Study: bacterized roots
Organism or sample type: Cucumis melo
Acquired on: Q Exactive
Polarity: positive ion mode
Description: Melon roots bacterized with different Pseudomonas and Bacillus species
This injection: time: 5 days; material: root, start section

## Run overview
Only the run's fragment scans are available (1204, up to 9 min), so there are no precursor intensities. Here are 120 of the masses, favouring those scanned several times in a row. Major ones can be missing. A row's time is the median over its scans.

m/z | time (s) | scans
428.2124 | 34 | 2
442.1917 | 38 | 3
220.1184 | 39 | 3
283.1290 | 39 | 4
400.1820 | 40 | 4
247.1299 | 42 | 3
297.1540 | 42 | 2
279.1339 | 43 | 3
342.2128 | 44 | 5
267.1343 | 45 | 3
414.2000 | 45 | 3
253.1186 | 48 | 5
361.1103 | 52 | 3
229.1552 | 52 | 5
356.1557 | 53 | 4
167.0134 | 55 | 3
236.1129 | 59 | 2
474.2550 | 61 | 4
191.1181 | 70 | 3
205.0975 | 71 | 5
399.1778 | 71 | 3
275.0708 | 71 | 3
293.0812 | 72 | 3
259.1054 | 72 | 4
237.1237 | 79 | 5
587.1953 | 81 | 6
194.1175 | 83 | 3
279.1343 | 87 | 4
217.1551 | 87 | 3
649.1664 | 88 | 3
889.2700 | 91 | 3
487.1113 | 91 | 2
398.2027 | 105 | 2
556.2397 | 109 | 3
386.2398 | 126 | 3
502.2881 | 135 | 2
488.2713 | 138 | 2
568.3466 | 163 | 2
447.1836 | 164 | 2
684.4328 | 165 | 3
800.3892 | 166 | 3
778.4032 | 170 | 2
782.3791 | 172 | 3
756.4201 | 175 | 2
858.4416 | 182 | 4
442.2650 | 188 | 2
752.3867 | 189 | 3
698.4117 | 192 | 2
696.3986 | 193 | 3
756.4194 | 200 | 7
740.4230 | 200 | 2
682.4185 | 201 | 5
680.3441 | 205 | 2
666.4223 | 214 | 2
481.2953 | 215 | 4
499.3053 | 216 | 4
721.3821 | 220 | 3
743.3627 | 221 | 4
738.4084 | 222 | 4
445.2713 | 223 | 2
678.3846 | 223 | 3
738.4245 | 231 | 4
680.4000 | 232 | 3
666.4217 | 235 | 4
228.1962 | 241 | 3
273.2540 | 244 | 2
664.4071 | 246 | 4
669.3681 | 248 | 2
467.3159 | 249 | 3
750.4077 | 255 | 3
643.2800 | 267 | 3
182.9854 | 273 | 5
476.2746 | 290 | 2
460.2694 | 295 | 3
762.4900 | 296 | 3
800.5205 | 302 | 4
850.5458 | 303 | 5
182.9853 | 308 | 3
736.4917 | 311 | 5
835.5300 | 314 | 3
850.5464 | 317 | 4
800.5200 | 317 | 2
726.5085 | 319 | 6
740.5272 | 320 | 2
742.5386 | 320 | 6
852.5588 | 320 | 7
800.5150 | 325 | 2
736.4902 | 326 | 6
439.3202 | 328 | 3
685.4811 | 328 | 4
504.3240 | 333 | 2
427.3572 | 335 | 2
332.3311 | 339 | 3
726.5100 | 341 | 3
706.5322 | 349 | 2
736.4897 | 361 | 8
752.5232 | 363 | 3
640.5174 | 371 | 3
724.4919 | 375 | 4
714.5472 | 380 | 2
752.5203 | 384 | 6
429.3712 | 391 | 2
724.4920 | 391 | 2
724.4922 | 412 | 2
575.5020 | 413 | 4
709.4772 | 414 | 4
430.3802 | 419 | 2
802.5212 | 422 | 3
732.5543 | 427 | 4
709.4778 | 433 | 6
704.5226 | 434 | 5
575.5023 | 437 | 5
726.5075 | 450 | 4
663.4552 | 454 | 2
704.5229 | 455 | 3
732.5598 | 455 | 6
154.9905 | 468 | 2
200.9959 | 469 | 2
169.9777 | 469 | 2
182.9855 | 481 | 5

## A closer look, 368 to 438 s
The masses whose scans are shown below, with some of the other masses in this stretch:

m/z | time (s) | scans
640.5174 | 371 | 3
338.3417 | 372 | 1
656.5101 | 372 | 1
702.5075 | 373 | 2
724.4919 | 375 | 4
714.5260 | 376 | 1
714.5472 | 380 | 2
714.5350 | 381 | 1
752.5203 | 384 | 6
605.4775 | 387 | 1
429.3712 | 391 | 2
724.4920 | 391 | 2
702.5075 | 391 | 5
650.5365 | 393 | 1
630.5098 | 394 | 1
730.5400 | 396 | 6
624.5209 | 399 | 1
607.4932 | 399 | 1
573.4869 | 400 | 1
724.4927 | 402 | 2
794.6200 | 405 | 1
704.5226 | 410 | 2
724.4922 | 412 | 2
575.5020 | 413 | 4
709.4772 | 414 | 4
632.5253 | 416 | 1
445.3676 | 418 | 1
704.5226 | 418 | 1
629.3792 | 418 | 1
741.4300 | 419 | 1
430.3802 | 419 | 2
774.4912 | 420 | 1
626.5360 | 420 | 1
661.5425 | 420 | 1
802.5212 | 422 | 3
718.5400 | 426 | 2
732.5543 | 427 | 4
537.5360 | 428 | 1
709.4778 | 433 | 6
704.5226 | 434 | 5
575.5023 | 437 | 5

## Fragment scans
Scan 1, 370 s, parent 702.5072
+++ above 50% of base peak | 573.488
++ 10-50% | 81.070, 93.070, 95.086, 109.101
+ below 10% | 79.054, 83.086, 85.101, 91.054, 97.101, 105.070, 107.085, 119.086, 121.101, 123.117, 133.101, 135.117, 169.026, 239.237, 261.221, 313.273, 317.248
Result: Composition C38H73NO8P+; not identified further.
Annotated peaks: 79.054 C6H7+; 81.070 C6H9+; 83.086 C6H11+; 85.101 C6H13+; 91.054 C7H7+; 93.070 C7H9+; 95.086 C7H11+; 97.101 C7H13+; 105.070 C8H9+; 107.085 C8H11+; 109.101 C8H13+; 119.086 C9H11+; 121.101 C9H13+; 123.117 C9H15+; 135.117 C10H15+; 169.026 C4H10O5P+; 261.221 C18H29O+; 313.273 C19H37O3+; 317.248 C21H33O2+; 573.488 C37H65O4+

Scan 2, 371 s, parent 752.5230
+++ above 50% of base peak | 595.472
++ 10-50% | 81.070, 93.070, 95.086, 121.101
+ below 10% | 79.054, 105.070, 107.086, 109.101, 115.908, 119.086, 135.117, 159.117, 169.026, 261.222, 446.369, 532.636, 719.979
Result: Composition C42H75NO8P+; not identified further.
Annotated peaks: 79.054 C6H7+; 81.070 C6H9+; 93.070 C7H9+; 95.086 C7H11+; 107.086 C8H11+; 109.101 C8H13+; 119.086 C9H11+; 121.101 C9H13+; 135.117 C10H15+; 159.117 C12H15+; 261.222 C18H29O+

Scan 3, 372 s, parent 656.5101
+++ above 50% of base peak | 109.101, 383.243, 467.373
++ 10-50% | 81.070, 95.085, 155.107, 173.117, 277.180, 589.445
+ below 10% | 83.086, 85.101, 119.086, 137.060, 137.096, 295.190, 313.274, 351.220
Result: Best ion formula, uncertain: C37H70NO8+.
Annotated peaks: 81.070 C6H9+; 83.086 C6H11+; 85.101 C6H13+; 95.085 C7H11+; 109.101 C8H13+; 119.086 C9H11+; 137.060 C8H9O2+; 155.107 C9H15O2+; 173.117 C9H17O3+; 277.180 C17H25O3+; 295.190 C17H27O4+; 313.274 C19H37O3+; 383.243 C21H35O6+; 467.373 C28H51O5+ loss of C9H19NO3; 589.445 C36H61O6+

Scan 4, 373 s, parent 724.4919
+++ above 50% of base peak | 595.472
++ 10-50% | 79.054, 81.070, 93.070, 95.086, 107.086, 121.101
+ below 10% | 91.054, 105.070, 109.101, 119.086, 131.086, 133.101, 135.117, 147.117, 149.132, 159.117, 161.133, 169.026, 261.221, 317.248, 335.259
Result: Best ion formula, uncertain: C40H71NO8P+.
Annotated peaks: 79.054 C6H7+; 81.070 C6H9+; 91.054 C7H7+; 93.070 C7H9+; 95.086 C7H11+; 105.070 C8H9+; 107.086 C8H11+; 109.101 C8H13+; 119.086 C9H11+; 121.101 C9H13+; 131.086 C10H11+; 133.101 C10H13+; 135.117 C10H15+; 147.117 C11H15+; 149.132 C11H17+; 159.117 C12H15+; 161.133 C12H17+; 169.026 C4H10O5P+; 261.221 C18H29O+; 317.248 C21H33O2+; 335.259 C21H35O3+

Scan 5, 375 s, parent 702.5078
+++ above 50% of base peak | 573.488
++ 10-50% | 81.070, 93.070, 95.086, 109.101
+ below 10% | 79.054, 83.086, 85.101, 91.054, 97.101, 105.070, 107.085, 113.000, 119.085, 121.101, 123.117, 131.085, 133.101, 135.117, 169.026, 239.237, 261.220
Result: Composition C38H73NO8P+; not identified further.
Annotated peaks: 79.054 C6H7+; 81.070 C6H9+; 83.086 C6H11+; 85.101 C6H13+; 91.054 C7H7+; 93.070 C7H9+; 95.086 C7H11+; 97.101 C7H13+; 105.070 C8H9+; 107.085 C8H11+; 109.101 C8H13+; 121.101 C9H13+; 123.117 C9H15+; 131.085 C10H11+; 133.101 C10H13+; 135.117 C10H15+; 169.026 C4H10O5P+; 239.237 C16H31O+; 261.220 C18H29O+; 573.488 C37H65O4+

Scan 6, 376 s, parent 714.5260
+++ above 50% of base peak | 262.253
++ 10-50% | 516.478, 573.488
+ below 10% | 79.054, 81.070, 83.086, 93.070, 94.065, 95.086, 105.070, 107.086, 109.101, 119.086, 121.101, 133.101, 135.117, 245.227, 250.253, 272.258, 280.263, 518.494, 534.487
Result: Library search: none. No confident formula. Fragments with one fitting formula: 121.101 C9H13+, 95.086 C7H11+, 94.065 C6H8N+, 93.070 C7H9+, 81.070 C6H9+.

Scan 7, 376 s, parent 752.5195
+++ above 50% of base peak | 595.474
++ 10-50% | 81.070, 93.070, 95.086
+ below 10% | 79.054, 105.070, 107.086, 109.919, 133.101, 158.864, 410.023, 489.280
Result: Composition C42H75NO8P+; not identified further.
Annotated peaks: 79.054 C6H7+; 81.070 C6H9+; 93.070 C7H9+; 95.086 C7H11+; 105.070 C8H9+; 107.086 C8H11+; 133.101 C10H13+; 595.474 C39H63O4+

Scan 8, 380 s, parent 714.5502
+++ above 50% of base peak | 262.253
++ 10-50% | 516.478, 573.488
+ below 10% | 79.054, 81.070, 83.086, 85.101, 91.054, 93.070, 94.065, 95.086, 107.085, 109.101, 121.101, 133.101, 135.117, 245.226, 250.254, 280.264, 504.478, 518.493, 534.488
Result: Tentatively the lipid HexCer 34:2;O3 (C40H75NO9, [M+H]+).
Annotated peaks: 79.054 C6H7+; 81.070 C6H9+; 83.086 C6H11+; 93.070 C7H9+; 95.086 C7H11+; 109.101 C8H13+; 121.101 C9H13+; 250.254 C17H32N+; 262.253 C18H32N+; 280.264 C18H34NO+; 516.478 C34H62NO2+ loss of C6H14O7; 534.488 C34H64NO3+ loss of C6H12O6; 573.488 C37H65O4+

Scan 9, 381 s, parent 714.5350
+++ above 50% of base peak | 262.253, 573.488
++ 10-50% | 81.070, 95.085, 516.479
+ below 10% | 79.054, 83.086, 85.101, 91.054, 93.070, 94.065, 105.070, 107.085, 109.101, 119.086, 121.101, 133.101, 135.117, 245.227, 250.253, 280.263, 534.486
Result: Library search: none. Candidate ion formulas, none certain: C40H76NO7S+ 0.10. Fragments with one fitting formula: 135.117 C10H15+, 133.101 C10H13+, 121.101 C9H13+, 119.086 C9H11+, 109.101 C8H13+, 107.085 C8H11+, 95.085 C7H11+, 94.065 C6H8N+, 93.070 C7H9+, 91.054 C7H7+, 83.086 C6H11+, 81.070 C6H9+, 79.054 C6H7+.

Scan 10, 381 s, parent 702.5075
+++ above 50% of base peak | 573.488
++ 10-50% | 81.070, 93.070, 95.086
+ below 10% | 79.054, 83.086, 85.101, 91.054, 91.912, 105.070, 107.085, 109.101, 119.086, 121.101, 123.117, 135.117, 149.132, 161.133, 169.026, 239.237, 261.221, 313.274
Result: Composition C38H73NO8P+; not identified further.
Annotated peaks: 79.054 C6H7+; 81.070 C6H9+; 83.086 C6H11+; 85.101 C6H13+; 91.054 C7H7+; 93.070 C7H9+; 95.086 C7H11+; 107.085 C8H11+; 109.101 C8H13+; 119.086 C9H11+; 121.101 C9H13+; 135.117 C10H15+; 169.026 C4H10O5P+; 573.488 C37H65O4+

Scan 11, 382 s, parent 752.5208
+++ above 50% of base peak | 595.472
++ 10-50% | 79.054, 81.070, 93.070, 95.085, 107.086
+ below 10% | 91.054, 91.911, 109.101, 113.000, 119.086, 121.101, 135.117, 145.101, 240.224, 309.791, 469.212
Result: Composition C42H75NO8P+; not identified further.
Annotated peaks: 79.054 C6H7+; 81.070 C6H9+; 91.054 C7H7+; 93.070 C7H9+; 95.085 C7H11+; 107.086 C8H11+; 109.101 C8H13+; 113.000 CH6O4P+; 119.086 C9H11+; 121.101 C9H13+; 135.117 C10H15+; 145.101 C11H13+

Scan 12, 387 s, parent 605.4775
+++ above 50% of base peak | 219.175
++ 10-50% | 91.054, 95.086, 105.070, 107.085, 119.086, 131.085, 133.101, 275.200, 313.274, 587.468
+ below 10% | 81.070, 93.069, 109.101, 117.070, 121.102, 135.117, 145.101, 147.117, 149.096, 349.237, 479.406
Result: Best ion formula, uncertain: C37H65O6+.
Annotated peaks: 91.054 C7H7+; 95.086 C7H11+; 105.070 C8H9+; 107.085 C8H11+; 119.086 C9H11+; 121.102 C9H13+; 131.085 C10H11+; 133.101 C10H13+; 145.101 C11H13+; 147.117 C11H15+; 149.096 C10H13O+; 219.175 C15H23O+; 275.200 C18H27O2+; 313.274 C19H37O3+; 349.237 C21H33O4+; 587.468 C37H63O5+ loss of H2O

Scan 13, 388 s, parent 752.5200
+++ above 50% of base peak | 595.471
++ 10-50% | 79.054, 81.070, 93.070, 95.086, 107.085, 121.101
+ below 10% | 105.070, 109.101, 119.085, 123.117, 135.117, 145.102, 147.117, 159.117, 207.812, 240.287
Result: [M+NH4]+ of C42H71O8P; a weak lead is CCC=CCC=CCC=CCC=CCCCCC(=O)OC(COC(=O)CCCCCCCC=CCC=CCCCCCC)COP(=O)(O)OCC or something close to it.
Annotated peaks: 79.054 C6H7+; 81.070 C6H9+; 93.070 C7H9+; 95.086 C7H11+; 105.070 C8H9+; 107.085 C8H11+; 109.101 C8H13+; 119.085 C9H11+; 121.101 C9H13+; 123.117 C9H15+; 135.117 C10H15+; 145.102 C11H13+; 147.117 C11H15+; 159.117 C12H15+

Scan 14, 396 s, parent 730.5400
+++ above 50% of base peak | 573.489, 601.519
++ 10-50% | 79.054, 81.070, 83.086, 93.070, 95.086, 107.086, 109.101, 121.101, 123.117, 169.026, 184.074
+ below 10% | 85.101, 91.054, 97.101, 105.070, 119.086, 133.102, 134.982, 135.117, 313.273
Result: Best ion formula, uncertain: C40H77NO8P+.
Annotated peaks: 79.054 C6H7+; 81.070 C6H9+; 83.086 C6H11+; 85.101 C6H13+; 91.054 C7H7+; 93.070 C7H9+; 95.086 C7H11+; 97.101 C7H13+; 105.070 C8H9+; 107.086 C8H11+; 109.101 C8H13+; 119.086 C9H11+; 121.101 C9H13+; 123.117 C9H15+; 133.102 C10H13+; 135.117 C10H15+; 169.026 C4H10O5P+; 184.074 C5H15NO4P+; 313.273 C19H37O3+; 573.489 C37H65O4+; 601.519 C39H69O4+

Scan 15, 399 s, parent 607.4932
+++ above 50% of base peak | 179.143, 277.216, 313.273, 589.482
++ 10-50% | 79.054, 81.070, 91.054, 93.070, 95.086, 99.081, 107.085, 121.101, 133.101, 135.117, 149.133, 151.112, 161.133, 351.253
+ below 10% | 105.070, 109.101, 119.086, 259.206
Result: Best ion formula, uncertain: C37H67O6+.
Annotated peaks: 79.054 C6H7+; 81.070 C6H9+; 91.054 C7H7+; 93.070 C7H9+; 95.086 C7H11+; 99.081 C6H11O+; 105.070 C8H9+; 107.085 C8H11+; 109.101 C8H13+; 119.086 C9H11+; 121.101 C9H13+; 133.101 C10H13+; 135.117 C10H15+; 149.133 C11H17+; 151.112 C10H15O+; 161.133 C12H17+; 179.143 C12H19O+; 259.206 C18H27O+; 277.216 C18H29O2+; 313.273 C19H37O3+; 351.253 C21H35O4+; 589.482 C37H65O5+ loss of H2O

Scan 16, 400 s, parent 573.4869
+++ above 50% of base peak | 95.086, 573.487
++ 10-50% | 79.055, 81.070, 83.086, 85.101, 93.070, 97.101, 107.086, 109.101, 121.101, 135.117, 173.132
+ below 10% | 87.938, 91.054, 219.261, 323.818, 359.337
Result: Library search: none. Candidate ion formulas, none certain: C37H65O4+ 0.72; C32H65N2O6+ 0.10. If C37H65O4+: fragments: 173.132 C13H17+, 135.117 C10H15+, 121.101 C9H13+, 109.101 C8H13+, 107.086 C8H11+, 97.101 C7H13+, 95.086 C7H11+, 93.070 C7H9+, 91.054 C7H7+, 85.101 C6H13+, 83.086 C6H11+, 81.070 C6H9+, 79.055 C6H7+.

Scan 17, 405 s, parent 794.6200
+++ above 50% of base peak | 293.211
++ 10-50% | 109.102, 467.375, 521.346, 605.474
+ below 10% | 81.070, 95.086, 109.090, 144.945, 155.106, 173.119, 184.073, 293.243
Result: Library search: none. No confident formula. Fragments with one fitting formula: 109.102 C8H13+, 95.086 C7H11+.

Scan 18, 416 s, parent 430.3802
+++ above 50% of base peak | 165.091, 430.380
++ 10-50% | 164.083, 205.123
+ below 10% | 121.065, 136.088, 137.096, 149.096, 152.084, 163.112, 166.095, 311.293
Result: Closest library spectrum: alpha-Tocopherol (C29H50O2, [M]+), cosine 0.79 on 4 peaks; too weak to name it. No confident formula.

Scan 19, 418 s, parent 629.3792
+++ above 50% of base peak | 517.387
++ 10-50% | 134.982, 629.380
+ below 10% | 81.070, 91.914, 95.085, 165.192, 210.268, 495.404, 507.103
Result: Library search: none. Candidate ion formulas, none certain: C31H59NaO9P+ 0.24. Fragments with one fitting formula: 81.070 C6H9+.

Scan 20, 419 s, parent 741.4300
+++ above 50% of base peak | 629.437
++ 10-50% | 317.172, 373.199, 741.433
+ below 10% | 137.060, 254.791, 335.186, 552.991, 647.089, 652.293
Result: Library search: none. Candidate ion formulas, none certain: C39H62N2NaO10+ 0.30. Fragments with one fitting formula: 137.060 C8H9O2+.

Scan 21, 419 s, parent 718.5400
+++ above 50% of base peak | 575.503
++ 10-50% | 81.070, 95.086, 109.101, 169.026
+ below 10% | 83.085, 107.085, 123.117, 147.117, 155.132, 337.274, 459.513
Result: [M+NH4]+ of C39H73O8P; a weak lead is 1-palmitoyl-2-linoleoyl-glycero-3-phosphoethanol, CCCCCC=CCC=CCCCCCCCC(=O)OC(COC(=O)CCCCCCCCCCCCCCC)COP(=O)(O)OCC or something close to it. Likely class: Glycerophospholipids.
Annotated peaks: 81.070 C6H9+; 83.085 C6H11+; 95.086 C7H11+; 109.101 C8H13+; 123.117 C9H15+; 169.026 C4H10O5P+; 575.503 C37H67O4+

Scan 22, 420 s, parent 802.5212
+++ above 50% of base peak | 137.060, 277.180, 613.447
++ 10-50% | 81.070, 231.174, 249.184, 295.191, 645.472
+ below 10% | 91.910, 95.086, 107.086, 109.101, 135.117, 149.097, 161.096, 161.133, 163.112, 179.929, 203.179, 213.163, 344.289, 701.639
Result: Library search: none. No confident formula. Fragments with one fitting formula: 161.133 C12H17+, 135.117 C10H15+, 109.101 C8H13+, 95.086 C7H11+, 81.070 C6H9+.

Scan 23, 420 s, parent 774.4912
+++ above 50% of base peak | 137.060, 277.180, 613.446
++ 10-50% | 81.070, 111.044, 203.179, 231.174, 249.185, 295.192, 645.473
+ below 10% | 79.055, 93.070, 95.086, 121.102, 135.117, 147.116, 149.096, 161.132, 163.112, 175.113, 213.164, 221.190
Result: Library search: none. No confident formula. Fragments with one fitting formula: 163.112 C11H15O+, 161.132 C12H17+, 135.117 C10H15+, 121.102 C9H13+, 111.044 C6H7O2+, 81.070 C6H9+.

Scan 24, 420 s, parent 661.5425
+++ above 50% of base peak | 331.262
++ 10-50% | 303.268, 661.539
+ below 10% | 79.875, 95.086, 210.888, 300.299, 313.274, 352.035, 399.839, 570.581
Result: Best ion formula, uncertain: C41H73O6+.
Annotated peaks: 95.086 C7H11+; 303.268 C21H35O+; 313.274 C19H37O3+; 331.262 C22H35O2+; 661.539 precursor

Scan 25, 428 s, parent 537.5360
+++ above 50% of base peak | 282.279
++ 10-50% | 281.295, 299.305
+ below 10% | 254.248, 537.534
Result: Likely N-[2-(hexadecanoylamino)ethyl]hexadecanamide, CCCCCCCCCCCCCCCC(=O)NCCNC(=O)CCCCCCCCCCCCCCC or a close isomer (C34H68N2O2, [M+H]+).
Annotated peaks: 281.295 C18H37N2+; 282.279 C18H36NO+; 299.305 C18H39N2O+; 537.534 precursor

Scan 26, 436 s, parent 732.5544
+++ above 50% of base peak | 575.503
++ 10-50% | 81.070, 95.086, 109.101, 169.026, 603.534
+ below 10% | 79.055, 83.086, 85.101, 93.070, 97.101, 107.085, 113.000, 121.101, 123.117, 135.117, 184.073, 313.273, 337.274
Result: Ion C40H79NO8P+, likely [M+NH4]+ of C40H75O8P; structure open.
Annotated peaks: 81.070 C6H9+; 83.086 C6H11+; 85.101 C6H13+; 93.070 C7H9+; 95.086 C7H11+; 97.101 C7H13+; 109.101 C8H13+; 123.117 C9H15+; 169.026 C4H10O5P+; 184.073 C5H15NO4P+; 313.273 C19H37O3+; 575.503 C37H67O4+; 603.534 C39H71O4+

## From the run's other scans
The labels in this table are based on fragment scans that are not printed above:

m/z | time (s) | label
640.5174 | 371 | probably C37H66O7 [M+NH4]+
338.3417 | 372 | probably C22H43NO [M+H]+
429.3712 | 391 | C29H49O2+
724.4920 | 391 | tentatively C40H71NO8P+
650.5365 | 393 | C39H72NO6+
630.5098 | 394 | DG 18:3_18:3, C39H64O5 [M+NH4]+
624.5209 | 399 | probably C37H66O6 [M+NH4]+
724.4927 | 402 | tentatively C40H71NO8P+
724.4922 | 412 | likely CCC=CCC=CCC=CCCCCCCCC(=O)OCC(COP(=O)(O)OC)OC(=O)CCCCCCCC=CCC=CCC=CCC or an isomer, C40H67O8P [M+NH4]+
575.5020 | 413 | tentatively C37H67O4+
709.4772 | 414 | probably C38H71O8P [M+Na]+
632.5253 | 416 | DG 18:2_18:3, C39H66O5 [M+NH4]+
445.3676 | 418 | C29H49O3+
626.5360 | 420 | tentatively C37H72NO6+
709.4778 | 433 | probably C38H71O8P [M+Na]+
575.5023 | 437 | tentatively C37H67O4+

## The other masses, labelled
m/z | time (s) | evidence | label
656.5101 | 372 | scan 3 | tentatively C37H70NO8+
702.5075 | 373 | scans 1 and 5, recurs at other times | C38H73NO8P+ (perhaps background, or a peak's tail)
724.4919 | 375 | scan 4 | tentatively C40H71NO8P+
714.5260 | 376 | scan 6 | not assigned
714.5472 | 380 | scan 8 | tentatively HexCer 34:2;O3, C40H75NO9 [M+H]+
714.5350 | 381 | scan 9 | not assigned
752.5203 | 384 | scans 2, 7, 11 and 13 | tentatively CCC=CCC=CCC=CCC=CCCCCC(=O)OC(COC(=O)CCCCCCCC=CCC=CCCCCCC)COP(=O)(O)OCC or an isomer, C42H71O8P [M+NH4]+
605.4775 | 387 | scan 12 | tentatively C37H65O6+
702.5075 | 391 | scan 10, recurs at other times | C38H73NO8P+ (perhaps background, or a peak's tail)
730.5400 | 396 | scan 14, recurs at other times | tentatively C40H77NO8P+ (perhaps background, or a peak's tail)
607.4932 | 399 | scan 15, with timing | probably [M+H]+ of the molecule that gives 624.5209 (C37H66O6)
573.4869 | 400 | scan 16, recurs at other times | not assigned (perhaps background, or a peak's tail)
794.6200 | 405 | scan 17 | not assigned
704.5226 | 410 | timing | probably [M+NH4]+ of the molecule that gives 709.4772 (C38H71O8P)
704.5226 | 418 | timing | probably [M+NH4]+ of the molecule that gives 709.4772 (C38H71O8P)
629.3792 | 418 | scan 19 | not assigned
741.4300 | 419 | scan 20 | not assigned
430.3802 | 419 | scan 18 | not assigned
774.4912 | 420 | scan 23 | not assigned
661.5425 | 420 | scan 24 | tentatively C41H73O6+
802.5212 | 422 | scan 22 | not assigned
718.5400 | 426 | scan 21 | tentatively 1-palmitoyl-2-linoleoyl-glycero-3-phosphoethanol or an isomer, C39H73O8P [M+NH4]+
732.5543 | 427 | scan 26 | probably C40H75O8P [M+NH4]+
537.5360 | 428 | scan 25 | likely N-[2-(hexadecanoylamino)ethyl]hexadecanamide or an isomer, C34H68N2O2 [M+H]+, usually a lab contaminant
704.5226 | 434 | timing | probably [M+NH4]+ of the molecule that gives 709.4778 (C38H71O8P)

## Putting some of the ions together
- At 399 s, 2 masses probably come from one molecule, C37H66O6: 624.5209 [M+NH4]+ and 607.4932 [M+H]+.
- At 414 s, 3 masses probably come from one molecule, C38H71O8P: 709.4772 [M+Na]+, 704.5226 [M+NH4]+ and 704.5226 [M+NH4]+.
- At 433 s, 2 masses probably come from one molecule, C38H71O8P: 709.4778 [M+Na]+ and 704.5226 [M+NH4]+.